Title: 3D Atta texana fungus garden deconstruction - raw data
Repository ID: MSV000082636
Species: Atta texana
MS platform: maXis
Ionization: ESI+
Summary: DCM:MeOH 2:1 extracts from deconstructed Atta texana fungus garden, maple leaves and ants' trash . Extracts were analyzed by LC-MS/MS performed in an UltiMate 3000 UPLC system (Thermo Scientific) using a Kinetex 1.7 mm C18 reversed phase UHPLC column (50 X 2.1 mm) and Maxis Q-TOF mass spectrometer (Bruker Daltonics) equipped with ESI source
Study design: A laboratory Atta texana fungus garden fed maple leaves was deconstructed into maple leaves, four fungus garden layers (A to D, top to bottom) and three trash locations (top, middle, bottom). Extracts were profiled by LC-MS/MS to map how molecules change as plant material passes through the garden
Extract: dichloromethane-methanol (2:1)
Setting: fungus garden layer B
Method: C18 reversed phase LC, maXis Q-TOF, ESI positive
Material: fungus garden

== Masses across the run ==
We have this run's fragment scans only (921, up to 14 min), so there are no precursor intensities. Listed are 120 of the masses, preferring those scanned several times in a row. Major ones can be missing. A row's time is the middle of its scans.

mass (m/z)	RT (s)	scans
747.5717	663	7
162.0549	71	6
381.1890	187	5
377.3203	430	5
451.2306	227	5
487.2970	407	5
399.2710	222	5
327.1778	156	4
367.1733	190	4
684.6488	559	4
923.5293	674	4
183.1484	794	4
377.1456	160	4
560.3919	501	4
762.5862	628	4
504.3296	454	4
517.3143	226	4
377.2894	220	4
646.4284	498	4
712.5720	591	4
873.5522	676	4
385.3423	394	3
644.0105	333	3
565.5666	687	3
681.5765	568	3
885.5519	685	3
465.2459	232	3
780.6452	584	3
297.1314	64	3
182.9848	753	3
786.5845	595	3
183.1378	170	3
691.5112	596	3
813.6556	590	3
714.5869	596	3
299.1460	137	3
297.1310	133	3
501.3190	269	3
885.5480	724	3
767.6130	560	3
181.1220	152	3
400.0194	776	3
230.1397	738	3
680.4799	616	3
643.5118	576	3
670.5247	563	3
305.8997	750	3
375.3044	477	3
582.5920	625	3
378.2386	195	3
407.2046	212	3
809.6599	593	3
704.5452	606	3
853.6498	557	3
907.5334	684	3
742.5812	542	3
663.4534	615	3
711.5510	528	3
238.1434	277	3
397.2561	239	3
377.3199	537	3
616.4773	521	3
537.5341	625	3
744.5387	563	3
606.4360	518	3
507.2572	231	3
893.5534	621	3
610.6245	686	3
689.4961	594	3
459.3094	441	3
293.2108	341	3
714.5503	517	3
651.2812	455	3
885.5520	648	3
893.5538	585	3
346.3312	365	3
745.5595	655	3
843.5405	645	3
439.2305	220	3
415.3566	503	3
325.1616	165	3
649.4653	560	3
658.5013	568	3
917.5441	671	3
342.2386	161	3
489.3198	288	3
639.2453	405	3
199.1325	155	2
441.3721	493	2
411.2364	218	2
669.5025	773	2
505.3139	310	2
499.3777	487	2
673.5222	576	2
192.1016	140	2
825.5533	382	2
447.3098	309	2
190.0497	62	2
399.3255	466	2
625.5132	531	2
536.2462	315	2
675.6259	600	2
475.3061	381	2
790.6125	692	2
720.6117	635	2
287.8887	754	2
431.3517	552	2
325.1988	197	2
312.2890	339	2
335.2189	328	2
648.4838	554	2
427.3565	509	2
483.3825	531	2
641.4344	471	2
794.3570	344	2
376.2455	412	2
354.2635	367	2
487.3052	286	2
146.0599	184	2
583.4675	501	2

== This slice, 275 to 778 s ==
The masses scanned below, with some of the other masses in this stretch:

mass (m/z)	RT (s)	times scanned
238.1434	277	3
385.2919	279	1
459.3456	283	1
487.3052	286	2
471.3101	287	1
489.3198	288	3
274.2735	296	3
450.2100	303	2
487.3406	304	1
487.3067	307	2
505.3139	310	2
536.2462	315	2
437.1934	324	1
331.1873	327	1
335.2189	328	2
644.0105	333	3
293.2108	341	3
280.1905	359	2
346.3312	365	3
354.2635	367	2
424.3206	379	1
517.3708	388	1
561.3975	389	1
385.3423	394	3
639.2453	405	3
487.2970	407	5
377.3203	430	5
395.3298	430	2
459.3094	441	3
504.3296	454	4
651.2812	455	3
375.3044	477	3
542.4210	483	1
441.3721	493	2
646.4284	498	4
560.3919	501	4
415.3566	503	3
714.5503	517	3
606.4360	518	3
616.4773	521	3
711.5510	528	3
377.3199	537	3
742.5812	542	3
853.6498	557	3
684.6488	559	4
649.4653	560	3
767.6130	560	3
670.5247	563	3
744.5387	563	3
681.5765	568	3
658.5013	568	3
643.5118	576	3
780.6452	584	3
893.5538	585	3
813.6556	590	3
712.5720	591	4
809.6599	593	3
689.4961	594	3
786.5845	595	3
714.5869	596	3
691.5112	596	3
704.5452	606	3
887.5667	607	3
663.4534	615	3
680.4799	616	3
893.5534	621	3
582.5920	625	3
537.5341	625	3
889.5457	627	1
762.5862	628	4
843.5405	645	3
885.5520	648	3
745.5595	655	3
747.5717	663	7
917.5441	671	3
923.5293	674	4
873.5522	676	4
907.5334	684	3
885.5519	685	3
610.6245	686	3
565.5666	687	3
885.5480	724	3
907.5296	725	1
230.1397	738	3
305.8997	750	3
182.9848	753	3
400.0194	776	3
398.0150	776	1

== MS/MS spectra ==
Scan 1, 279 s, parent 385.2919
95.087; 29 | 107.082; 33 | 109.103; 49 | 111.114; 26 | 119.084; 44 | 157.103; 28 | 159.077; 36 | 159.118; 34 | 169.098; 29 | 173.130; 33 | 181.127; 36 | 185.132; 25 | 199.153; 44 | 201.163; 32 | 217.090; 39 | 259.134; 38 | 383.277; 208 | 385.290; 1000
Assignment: Formula: undetermined. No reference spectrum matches.

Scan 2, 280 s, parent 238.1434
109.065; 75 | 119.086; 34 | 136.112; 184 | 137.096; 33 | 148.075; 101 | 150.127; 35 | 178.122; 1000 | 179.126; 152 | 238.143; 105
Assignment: Ion C13H20NO3+, likely [M+H]+ of C13H19NO3; structure open. (p = 0.86).
Peak assignments:
  238.143: C13H20NO3+ precursor
  178.122: C11H16NO+ (loss of C2H4O2)
  148.075: C9H10NO+ (loss of C4H10O2)
  136.112: C9H14N+ (loss of C4H6O3)
  109.065: C7H9O+ (loss of C6H11NO2)

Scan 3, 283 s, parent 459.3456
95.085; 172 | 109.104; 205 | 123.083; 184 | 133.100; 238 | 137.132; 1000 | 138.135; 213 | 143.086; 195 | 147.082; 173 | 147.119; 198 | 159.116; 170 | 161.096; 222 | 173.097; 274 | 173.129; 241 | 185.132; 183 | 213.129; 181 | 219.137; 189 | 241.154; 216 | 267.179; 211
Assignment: Tentative composition C29H47O4+.

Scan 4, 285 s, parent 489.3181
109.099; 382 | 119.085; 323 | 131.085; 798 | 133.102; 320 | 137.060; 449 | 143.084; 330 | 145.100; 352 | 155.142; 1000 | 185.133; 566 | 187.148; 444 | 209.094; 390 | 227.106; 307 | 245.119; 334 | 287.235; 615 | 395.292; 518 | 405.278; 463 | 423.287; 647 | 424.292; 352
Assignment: Tentative composition C29H45O6+. A better scan would help confirm this. (p = 0.76).
Peak assignments:
  423.287: C28H39O3+
  405.278: C28H37O2+
  227.106: C15H15O2+
  187.148: C14H19+
  185.133: C14H17+
  155.142: C10H19O+
  145.100: C11H13+
  137.060: C8H9O2+
  133.102: C10H13+
  131.085: C10H11+
  119.085: C9H11+

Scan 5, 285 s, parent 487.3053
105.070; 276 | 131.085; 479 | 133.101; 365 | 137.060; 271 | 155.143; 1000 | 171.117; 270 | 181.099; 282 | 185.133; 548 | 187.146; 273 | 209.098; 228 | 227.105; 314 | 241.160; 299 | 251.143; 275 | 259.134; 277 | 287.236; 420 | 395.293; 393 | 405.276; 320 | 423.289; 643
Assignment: Composition C29H43O6+; not identified further. (p = 0.97).
Peak assignments:
  423.289: C28H39O3+ (loss of CH2O2 + H2O)
  405.276: C28H37O2+
  395.293: C27H39O2+ (loss of C2H4O4)
  287.236: C20H31O+
  259.134: C16H19O3+
  251.143: C18H19O+
  185.133: C14H17+
  171.117: C13H15+
  155.143: C10H19O+
  137.060: C8H9O2+
  133.101: C10H13+
  131.085: C10H11+
  105.070: C8H9+

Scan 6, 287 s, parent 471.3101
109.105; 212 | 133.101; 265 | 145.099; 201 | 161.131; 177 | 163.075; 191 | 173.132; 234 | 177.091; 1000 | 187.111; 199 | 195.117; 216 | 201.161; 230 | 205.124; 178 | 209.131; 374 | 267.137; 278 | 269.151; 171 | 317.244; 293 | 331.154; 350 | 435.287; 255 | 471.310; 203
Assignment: Composition C29H43O5+; not identified further.

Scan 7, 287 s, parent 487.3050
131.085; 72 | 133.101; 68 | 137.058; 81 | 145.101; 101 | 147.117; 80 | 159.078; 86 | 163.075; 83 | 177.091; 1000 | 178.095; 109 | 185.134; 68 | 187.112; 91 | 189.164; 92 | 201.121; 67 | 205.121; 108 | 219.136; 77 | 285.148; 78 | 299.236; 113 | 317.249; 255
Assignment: Tentative composition C29H43O6+. A better scan would help confirm this. (p = 0.82).
Peak assignments:
  317.249: C21H33O2+ (loss of C8H10O4)
  299.236: C21H31O+ (loss of C8H12O5)
  285.148: C18H21O3+
  205.121: C13H17O2+
  189.164: C14H21+
  187.112: C13H15O+
  177.091: C11H13O2+
  163.075: C10H11O2+
  147.117: C11H15+
  145.101: C11H13+
  133.101: C10H13+
  131.085: C10H11+

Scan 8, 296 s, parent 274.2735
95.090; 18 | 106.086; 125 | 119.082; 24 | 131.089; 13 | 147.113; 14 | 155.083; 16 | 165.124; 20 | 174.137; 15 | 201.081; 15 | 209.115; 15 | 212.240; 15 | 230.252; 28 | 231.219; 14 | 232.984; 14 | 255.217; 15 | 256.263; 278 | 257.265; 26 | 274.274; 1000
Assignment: Ion C16H36NO2+, likely [M+H]+ of C16H35NO2; structure open. (p = 0.79).
Peak assignments:
  274.274: C16H36NO2+ precursor
  256.263: C16H34NO+ (loss of H2O)
  106.086: C4H12NO2+ (loss of C12H24)

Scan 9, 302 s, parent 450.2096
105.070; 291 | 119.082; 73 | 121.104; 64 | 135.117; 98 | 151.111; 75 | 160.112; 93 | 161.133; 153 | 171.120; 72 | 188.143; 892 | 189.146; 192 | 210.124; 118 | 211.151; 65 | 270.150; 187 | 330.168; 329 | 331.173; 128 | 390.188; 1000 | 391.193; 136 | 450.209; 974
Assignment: Neutral losses: C2H4O2 to 390.188. Small ions: 161.133 C12H17+, 160.112 C11H14N+, 135.117 C10H15+, 105.070 C8H9+. Formula: undetermined. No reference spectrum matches.

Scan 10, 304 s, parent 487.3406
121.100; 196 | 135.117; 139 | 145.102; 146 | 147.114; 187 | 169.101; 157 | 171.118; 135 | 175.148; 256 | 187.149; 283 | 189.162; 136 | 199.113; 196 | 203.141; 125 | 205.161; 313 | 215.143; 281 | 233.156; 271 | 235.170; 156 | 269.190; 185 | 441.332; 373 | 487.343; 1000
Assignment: Composition C30H47O5+; not identified further.

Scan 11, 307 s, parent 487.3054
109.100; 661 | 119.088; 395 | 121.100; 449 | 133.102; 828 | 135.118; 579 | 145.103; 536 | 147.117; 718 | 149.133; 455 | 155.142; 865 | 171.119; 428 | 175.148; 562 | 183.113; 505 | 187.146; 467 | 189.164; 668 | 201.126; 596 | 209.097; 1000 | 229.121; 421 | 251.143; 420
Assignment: Tentative composition C29H43O6+. A better scan would help confirm this. (p = 0.89).
Peak assignments:
  251.143: C18H19O+
  229.121: C15H17O2+
  209.097: C15H13O+
  201.126: C14H17O+
  189.164: C14H21+
  175.148: C13H19+
  155.142: C10H19O+
  149.133: C11H17+
  147.117: C11H15+
  135.118: C10H15+
  133.102: C10H13+
  121.100: C9H13+
  109.100: C8H13+

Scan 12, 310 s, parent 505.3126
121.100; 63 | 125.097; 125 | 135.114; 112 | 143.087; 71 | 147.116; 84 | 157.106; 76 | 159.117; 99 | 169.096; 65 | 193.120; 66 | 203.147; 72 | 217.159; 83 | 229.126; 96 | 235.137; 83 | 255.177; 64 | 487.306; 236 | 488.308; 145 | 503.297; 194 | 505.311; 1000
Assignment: Tentative composition C27H46NaO7+.

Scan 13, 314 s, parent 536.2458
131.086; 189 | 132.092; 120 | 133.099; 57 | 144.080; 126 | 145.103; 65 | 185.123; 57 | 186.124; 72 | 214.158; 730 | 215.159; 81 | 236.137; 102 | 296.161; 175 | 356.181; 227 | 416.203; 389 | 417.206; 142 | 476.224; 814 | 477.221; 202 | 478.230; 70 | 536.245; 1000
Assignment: Neutral losses: C2H4O2 to 476.224. Small ions: 131.086 C10H11+. Formula: undetermined. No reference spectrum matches.

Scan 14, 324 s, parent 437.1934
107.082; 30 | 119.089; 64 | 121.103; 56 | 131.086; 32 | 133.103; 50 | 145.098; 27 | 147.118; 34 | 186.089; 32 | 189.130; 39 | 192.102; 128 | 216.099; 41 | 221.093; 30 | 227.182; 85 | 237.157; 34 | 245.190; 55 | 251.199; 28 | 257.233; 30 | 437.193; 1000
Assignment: Tentative composition C24H30NaO6+. A better scan would help confirm this.

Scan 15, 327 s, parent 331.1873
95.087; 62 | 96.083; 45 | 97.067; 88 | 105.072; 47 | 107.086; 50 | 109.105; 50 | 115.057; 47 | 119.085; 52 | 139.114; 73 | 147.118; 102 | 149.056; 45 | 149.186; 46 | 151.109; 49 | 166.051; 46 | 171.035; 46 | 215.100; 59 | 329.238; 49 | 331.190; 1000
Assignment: Tentative composition C18H28NaO4+.

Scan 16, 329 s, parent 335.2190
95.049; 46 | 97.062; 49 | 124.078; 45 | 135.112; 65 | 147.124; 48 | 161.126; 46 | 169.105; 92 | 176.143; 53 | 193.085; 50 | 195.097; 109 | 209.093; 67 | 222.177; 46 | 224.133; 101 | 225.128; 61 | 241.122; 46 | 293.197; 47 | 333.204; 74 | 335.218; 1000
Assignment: Tentative composition C18H32NaO4+. A better scan would help confirm this.

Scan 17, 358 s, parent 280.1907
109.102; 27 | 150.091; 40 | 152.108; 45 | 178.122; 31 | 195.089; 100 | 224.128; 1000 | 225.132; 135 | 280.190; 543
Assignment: Ion C16H26NO3+, likely [M+H]+ of C16H25NO3; structure open. (p = 0.97).
Peak assignments:
  280.190: C16H26NO3+ precursor
  224.128: C12H18NO3+ (loss of C4H8)
  152.108: C9H14NO+ (loss of C7H12O2)

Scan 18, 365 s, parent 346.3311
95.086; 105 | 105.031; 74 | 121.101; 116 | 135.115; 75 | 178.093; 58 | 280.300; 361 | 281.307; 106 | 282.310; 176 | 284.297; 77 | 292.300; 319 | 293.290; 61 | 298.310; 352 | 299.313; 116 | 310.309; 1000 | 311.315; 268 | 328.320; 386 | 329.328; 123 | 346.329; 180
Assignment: Ion C20H44NO3+, likely [M+H]+ of C20H43NO3; structure open. (p = 0.96).
Peak assignments:
  346.329: C20H44NO3+ precursor
  328.320: C20H42NO2+ (loss of H2O)
  310.309: C20H40NO+ (loss of 2 H2O)
  298.310: C19H40NO+ (loss of CH4O2)
  292.300: C20H38N+ (loss of 3 H2O)
  280.300: C19H38N+
  121.101: C9H13+
  95.086: C7H11+

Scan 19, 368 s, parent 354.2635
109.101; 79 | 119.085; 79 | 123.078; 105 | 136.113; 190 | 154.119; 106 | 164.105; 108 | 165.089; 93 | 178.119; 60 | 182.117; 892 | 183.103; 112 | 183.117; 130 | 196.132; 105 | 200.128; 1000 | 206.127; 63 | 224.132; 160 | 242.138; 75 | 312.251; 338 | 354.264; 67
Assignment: Composition C20H36NO4+; not identified further. (p = 1.00).
Peak assignments:
  354.264: C20H36NO4+ precursor
  242.138: C12H20NO4+ (loss of C8H16)
  200.128: C10H18NO3+ (loss of C10H18O)
  196.132: C11H18NO2+ (loss of C9H18O2)
  183.117: C14H15+
  183.103: C13H13N+•
  182.117: C10H16NO2+ (loss of C10H20O2)
  136.113: C9H14N+
  119.085: C9H11+
  109.101: C8H13+

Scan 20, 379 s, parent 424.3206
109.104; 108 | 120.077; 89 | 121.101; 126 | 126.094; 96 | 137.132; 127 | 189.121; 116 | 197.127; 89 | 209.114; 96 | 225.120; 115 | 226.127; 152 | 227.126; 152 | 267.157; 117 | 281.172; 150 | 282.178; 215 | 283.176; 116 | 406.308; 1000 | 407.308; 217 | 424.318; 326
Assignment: Tentative composition C28H42NO2+.

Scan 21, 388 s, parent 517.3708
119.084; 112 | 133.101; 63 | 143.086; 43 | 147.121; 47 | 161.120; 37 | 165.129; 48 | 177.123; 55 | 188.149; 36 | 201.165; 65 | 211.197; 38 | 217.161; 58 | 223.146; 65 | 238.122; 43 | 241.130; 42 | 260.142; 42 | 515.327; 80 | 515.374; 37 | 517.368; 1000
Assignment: Tentative composition C26H54NaO8+. This ion alone may not settle the call.

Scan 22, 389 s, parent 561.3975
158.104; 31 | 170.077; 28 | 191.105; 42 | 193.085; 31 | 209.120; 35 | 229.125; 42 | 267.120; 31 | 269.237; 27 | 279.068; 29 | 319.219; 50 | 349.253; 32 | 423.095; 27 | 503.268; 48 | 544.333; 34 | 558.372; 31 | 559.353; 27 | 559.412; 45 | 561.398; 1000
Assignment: Tentative composition C28H58NaO9+. This ion alone may not settle the call.

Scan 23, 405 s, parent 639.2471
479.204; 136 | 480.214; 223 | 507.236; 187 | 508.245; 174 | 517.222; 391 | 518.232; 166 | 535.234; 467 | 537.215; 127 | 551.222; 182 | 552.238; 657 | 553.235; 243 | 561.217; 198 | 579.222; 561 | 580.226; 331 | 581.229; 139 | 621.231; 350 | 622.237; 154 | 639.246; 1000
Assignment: Ion C35H35N4O8+, likely [M+H]+ of C35H34N4O8; structure open. (p = 0.95). Class: Tetrapyrroles and derivatives.
Peak assignments:
  639.246: C35H35N4O8+ precursor
  621.231: C35H33N4O7+ (loss of H2O)
  579.222: C33H31N4O6+ (loss of C2H4O2)
  553.235: C33H33N2O6+ (loss of C2H2N2O2)
  552.238: C34H34NO6+ (loss of CHN3O2)
  537.215: C31H29N4O5+ (loss of C4H6O3)
  518.232: C34H32NO4+ (loss of CH3N3O4)
  508.245: C33H34NO4+ (loss of C2HN3O4)

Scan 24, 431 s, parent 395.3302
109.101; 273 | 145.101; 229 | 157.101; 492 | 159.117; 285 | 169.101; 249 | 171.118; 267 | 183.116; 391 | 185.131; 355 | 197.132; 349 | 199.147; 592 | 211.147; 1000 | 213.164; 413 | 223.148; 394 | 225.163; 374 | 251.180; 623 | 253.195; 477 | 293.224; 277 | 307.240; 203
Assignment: Composition C28H43O+; not identified further. (p = 1.00). Class: Steroids and steroid derivatives.
Peak assignments:
  307.240: C23H31+ (loss of C5H12O)
  253.195: C19H25+ (loss of C9H18O)
  251.180: C19H23+ (loss of C9H20O)
  225.163: C17H21+ (loss of C11H22O)
  223.148: C17H19+ (loss of C11H24O)
  213.164: C16H21+ (loss of C12H22O)
  211.147: C16H19+ (loss of C12H24O)
  199.147: C15H19+ (loss of C13H24O)
  197.132: C15H17+ (loss of C13H26O)
  183.116: C14H15+
  171.118: C13H15+
  169.101: C13H13+
  159.117: C12H15+
  157.101: C12H13+
  145.101: C11H13+
  109.101: C8H13+
Ranked candidates:
  16% Cerevisterol, CC(C)C(C)C=CC(C)C1CCC2C3=CC(O)C4(O)CC(O)CCC4(C)C3CCC21C as [M+H-2H2O]+
  14% ergosta-5,7,22,24(28)-tetraen-3beta-ol, C=C(C=CC(C)C1CCC2C3=CC=C4CC(O)CCC4(C)C3CCC21C)C(C)C as [M+H]+
  6% 2beta,3beta,12alpha-trihydroxyergosta-7,22-diene, CC(C)C(C)C=CC(C)C1CCC2C3=CCC4CC(O)C(O)CC4(C)C3CC(O)C21C as [M+H-2H2O]+
  64% something else

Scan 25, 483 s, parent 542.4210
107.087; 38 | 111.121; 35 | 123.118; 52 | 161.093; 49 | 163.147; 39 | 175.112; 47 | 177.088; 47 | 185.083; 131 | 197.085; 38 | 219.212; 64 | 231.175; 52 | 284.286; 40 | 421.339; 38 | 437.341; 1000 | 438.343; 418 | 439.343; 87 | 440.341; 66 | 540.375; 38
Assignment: Tentative composition C34H56NO4+. (p = 0.80).
Peak assignments:
  437.341: C30H45O2+ (loss of C4H11NO2)
  231.175: C16H23O+
  219.212: C16H27+
  185.083: C12H11NO+•
  175.112: C12H15O+

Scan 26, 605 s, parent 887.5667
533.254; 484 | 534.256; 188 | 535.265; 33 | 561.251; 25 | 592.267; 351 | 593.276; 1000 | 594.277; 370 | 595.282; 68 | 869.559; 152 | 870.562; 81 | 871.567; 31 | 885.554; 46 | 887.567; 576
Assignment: Ion C55H75N4O6+, likely [M+H]+ of C55H74N4O6; structure open. (p = 0.98). Class: Tetrapyrroles and derivatives.
Peak assignments:
  887.567: C55H75N4O6+ precursor
  869.559: C55H73N4O5+ (loss of H2O)
  593.276: C35H37N4O5+
  592.267: C37H38NO6+
  533.254: C33H33N4O3+

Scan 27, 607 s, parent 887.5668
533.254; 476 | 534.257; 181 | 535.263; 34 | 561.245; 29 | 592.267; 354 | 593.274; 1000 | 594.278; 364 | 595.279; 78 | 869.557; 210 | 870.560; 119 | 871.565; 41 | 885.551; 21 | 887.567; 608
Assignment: Ion C55H75N4O6+, likely [M+H]+ of C55H74N4O6; structure open. (p = 0.98). Class: Tetrapyrroles and derivatives.
Peak assignments:
  887.567: C55H75N4O6+ precursor
  870.560: C55H74N4O5+•
  869.557: C55H73N4O5+ (loss of H2O)
  593.274: C35H37N4O5+
  592.267: C37H38NO6+
  533.254: C33H33N4O3+

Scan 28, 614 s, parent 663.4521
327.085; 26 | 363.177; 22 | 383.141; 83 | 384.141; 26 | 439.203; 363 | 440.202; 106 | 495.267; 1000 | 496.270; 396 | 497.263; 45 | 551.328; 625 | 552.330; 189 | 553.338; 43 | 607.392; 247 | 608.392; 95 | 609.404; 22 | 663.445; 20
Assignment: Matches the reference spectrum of Tris(2,4-di-tert-butylphenyl)phosphate. Formula C42H63O4P, ion [M+H]+, structure CC(C)(C)c1ccc(OP(=O)(Oc2ccc(C(C)(C)C)cc2C(C)(C)C)Oc2ccc(C(C)(C)C)cc2C(C)(C)C)c(C(C)(C)C)c1. Regioisomers cannot be ruled out by MS2. Class: Organic acids and derivatives / Organic phosphoric acids and derivatives.
Peak assignments:
  609.404: C38H58O4P+ (loss of C4H6)
  607.392: C38H56O4P+ (loss of C4H8)
  551.328: C34H48O4P+ (loss of C8H16)
  495.267: C30H40O4P+ (loss of C12H24)
  439.203: C26H32O4P+
  383.141: C22H24O4P+

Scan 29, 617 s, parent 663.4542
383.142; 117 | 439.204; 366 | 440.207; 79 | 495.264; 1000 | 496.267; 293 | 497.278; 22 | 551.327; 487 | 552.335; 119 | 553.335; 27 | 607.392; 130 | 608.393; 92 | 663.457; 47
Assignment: [M+H]+, C42H63O4P, CC(C)(C)c1ccc(OP(=O)(Oc2ccc(C(C)(C)C)cc2C(C)(C)C)Oc2ccc(C(C)(C)C)cc2C(C)(C)C)c(C(C)(C)C)c1, Tris(2,4-di-tert-butylphenyl)phosphate [level 2]. Compound class: Organic phosphoric acids and derivatives.
Peak assignments:
  663.457: C42H64O4P+ precursor
  607.392: C38H56O4P+ (loss of C4H8)
  552.335: C34H49O4P+•
  551.327: C34H48O4P+ (loss of C8H16)
  495.264: C30H40O4P+ (loss of C12H24)
  439.204: C26H32O4P+
  383.142: C22H24O4P+

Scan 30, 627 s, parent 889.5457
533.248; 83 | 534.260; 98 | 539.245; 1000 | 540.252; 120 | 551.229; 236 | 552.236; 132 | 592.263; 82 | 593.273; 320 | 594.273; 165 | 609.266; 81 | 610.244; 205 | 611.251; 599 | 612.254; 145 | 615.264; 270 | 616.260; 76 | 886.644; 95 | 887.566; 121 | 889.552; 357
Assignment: Tentative composition C54H73N4O7+. This spectrum alone may not be enough to confirm it. (p = 0.54).
Peak assignments:
  889.552: C54H73N4O7+ precursor
  615.264: C39H37NO6+•
  611.251: C34H35N4O7+
  610.244: C34H34N4O7+•
  594.273: C36H38N2O6+•
  593.273: C35H37N4O5+
  552.236: C34H34NO6+
  551.229: C32H31N4O5+
  540.252: C37H34NO3+
  534.260: C30H36N3O6+

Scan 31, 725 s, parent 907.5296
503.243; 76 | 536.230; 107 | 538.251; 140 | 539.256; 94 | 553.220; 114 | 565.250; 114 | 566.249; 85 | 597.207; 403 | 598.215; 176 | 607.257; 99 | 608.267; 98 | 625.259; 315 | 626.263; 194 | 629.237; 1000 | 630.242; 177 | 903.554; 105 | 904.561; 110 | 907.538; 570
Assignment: Tentative composition C55H72N4NaO6+. (p = 0.56).
Peak assignments:
  907.538: C55H72N4NaO6+ precursor
  625.259: C41H37O6+
  566.249: C33H37NNaO6+
  565.250: C38H33N2O3+
  538.251: C36H32N3O2+
Ranked candidates for C55H72N4O6 [M+Na]+:
  12% C=CC1=C(C)C2=NC1=CC1=NC(=C(CC)C1=CO)C=c1[nH]c3c(c1C)C(=O)C(C(=O)OC)C=3C1=NC(=C2)C(C)C1CCC(=O)OCC=C(C)CCCC(C)CCCC(C)CCCC(C)C
  5% CCC1=C(C)C2=NC1=CC1=NC3=C(C4=NC(=CC5=NC(=C2)C(C(C)=O)=C5C)C(C)C4CCC(=O)OCC=C(C)CCCC(C)CCCC(C)CCCC(C)C)C(C(=O)OC)C(=O)C3=C1C (in silico)
  5% C=CC1=C2C=C3N=C(C=c4[nH]c5c(c4C)C(=O)C(C(=O)OC)C=5C4=NC(=CC(=N2)C1=CO)C(C)C4CCC(=O)OCC=C(C)CCCC(C)CCCC(C)CCCC(C)C)C(CC)=C3C
  78% something else

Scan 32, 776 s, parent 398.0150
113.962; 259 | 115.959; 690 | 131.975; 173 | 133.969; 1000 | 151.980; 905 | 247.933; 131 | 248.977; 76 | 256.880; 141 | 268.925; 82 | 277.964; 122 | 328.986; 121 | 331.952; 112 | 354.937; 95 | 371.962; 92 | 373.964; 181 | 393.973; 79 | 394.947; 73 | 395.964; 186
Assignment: Reads as inorganic or metal-containing ion. (p = 0.80)

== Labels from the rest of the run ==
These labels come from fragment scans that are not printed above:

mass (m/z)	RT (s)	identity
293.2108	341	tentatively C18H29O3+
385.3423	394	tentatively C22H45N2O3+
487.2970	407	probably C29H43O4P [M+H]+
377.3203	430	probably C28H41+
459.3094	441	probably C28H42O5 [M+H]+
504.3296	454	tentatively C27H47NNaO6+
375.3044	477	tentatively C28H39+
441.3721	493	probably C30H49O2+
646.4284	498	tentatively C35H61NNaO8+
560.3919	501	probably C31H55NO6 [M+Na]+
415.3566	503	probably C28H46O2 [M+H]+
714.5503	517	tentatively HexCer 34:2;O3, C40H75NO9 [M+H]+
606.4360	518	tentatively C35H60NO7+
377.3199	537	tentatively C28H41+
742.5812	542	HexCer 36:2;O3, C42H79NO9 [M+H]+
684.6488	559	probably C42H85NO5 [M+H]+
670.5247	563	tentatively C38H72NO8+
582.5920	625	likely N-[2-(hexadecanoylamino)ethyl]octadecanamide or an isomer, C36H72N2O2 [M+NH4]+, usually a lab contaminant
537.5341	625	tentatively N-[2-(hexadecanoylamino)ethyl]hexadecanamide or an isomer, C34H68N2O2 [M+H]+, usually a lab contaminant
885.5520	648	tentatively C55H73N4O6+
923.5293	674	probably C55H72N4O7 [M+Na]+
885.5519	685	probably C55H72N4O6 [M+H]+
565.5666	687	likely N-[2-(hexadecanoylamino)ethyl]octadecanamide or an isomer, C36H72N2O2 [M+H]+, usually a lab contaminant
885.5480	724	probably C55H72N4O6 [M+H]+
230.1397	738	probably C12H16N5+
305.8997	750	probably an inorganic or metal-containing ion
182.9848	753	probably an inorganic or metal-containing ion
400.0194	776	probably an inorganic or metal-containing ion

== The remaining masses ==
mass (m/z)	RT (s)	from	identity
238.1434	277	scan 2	probably C13H19NO3 [M+H]+
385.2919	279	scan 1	unknown
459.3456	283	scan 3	tentatively C29H47O4+
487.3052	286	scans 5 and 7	C29H43O6+
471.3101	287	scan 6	probably C29H43O5+
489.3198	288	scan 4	tentatively C29H45O6+
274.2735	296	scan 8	probably C16H35NO2 [M+H]+
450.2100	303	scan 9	unknown
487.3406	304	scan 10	probably C30H47O5+
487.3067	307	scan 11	tentatively C29H43O6+
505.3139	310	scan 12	tentatively C27H46NaO7+
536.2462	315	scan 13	unknown
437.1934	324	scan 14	tentatively C24H30NaO6+
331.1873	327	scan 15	tentatively C18H28NaO4+
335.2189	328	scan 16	tentatively C18H32NaO4+
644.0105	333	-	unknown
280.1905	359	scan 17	probably C16H25NO3 [M+H]+
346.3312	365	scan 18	probably C20H43NO3 [M+H]+
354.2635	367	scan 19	C20H36NO4+
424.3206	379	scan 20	tentatively C28H42NO2+
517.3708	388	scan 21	tentatively C26H54NaO8+
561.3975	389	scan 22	tentatively C28H58NaO9+
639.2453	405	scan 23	probably C35H34N4O8 [M+H]+
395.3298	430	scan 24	C28H43O+
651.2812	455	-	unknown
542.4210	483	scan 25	tentatively C34H56NO4+
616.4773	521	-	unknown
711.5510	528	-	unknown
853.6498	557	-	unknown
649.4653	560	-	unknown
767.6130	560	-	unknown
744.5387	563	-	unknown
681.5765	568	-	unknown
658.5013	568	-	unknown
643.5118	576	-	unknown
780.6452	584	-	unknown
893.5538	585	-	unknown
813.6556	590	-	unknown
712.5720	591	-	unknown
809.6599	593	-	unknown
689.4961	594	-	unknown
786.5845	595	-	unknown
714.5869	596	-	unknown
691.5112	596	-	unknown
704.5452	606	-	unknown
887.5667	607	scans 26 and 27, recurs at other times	probably C55H74N4O6 [M+H]+ (perhaps background, or a peak's tail)
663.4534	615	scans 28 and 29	putatively Tris(2,4-di-tert-butylphenyl)phosphate, C42H63O4P [M+H]+, usually a lab contaminant
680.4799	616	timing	probably [M+NH4]+ of the molecule that gives 663.4534 (putatively Tris(2,4-di-tert-butylphenyl)phosphate), usually a lab contaminant
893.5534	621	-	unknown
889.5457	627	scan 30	tentatively C54H73N4O7+
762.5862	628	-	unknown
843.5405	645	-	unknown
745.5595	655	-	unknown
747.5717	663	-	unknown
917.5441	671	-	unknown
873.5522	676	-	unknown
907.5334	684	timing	probably [M+Na]+ of the molecule that gives 885.5519 (C55H72N4O6)
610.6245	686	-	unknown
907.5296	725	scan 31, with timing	probably [M+Na]+ of the molecule that gives 885.5480 (C55H72N4O6)
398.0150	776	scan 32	probably an inorganic or metal-containing ion

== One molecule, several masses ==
- At 615 s, 2 masses probably come from one molecule, putatively Tris(2,4-di-tert-butylphenyl)phosphate (C42H63O4P), usually a lab contaminant: 663.4534 [M+H]+ and 680.4799 [M+NH4]+.
- At 685 s, 2 masses probably come from one molecule, C55H72N4O6: 885.5519 [M+H]+ and 907.5334 [M+Na]+.
- At 724 s, 2 masses probably come from one molecule, C55H72N4O6: 885.5480 [M+H]+ and 907.5296 [M+Na]+.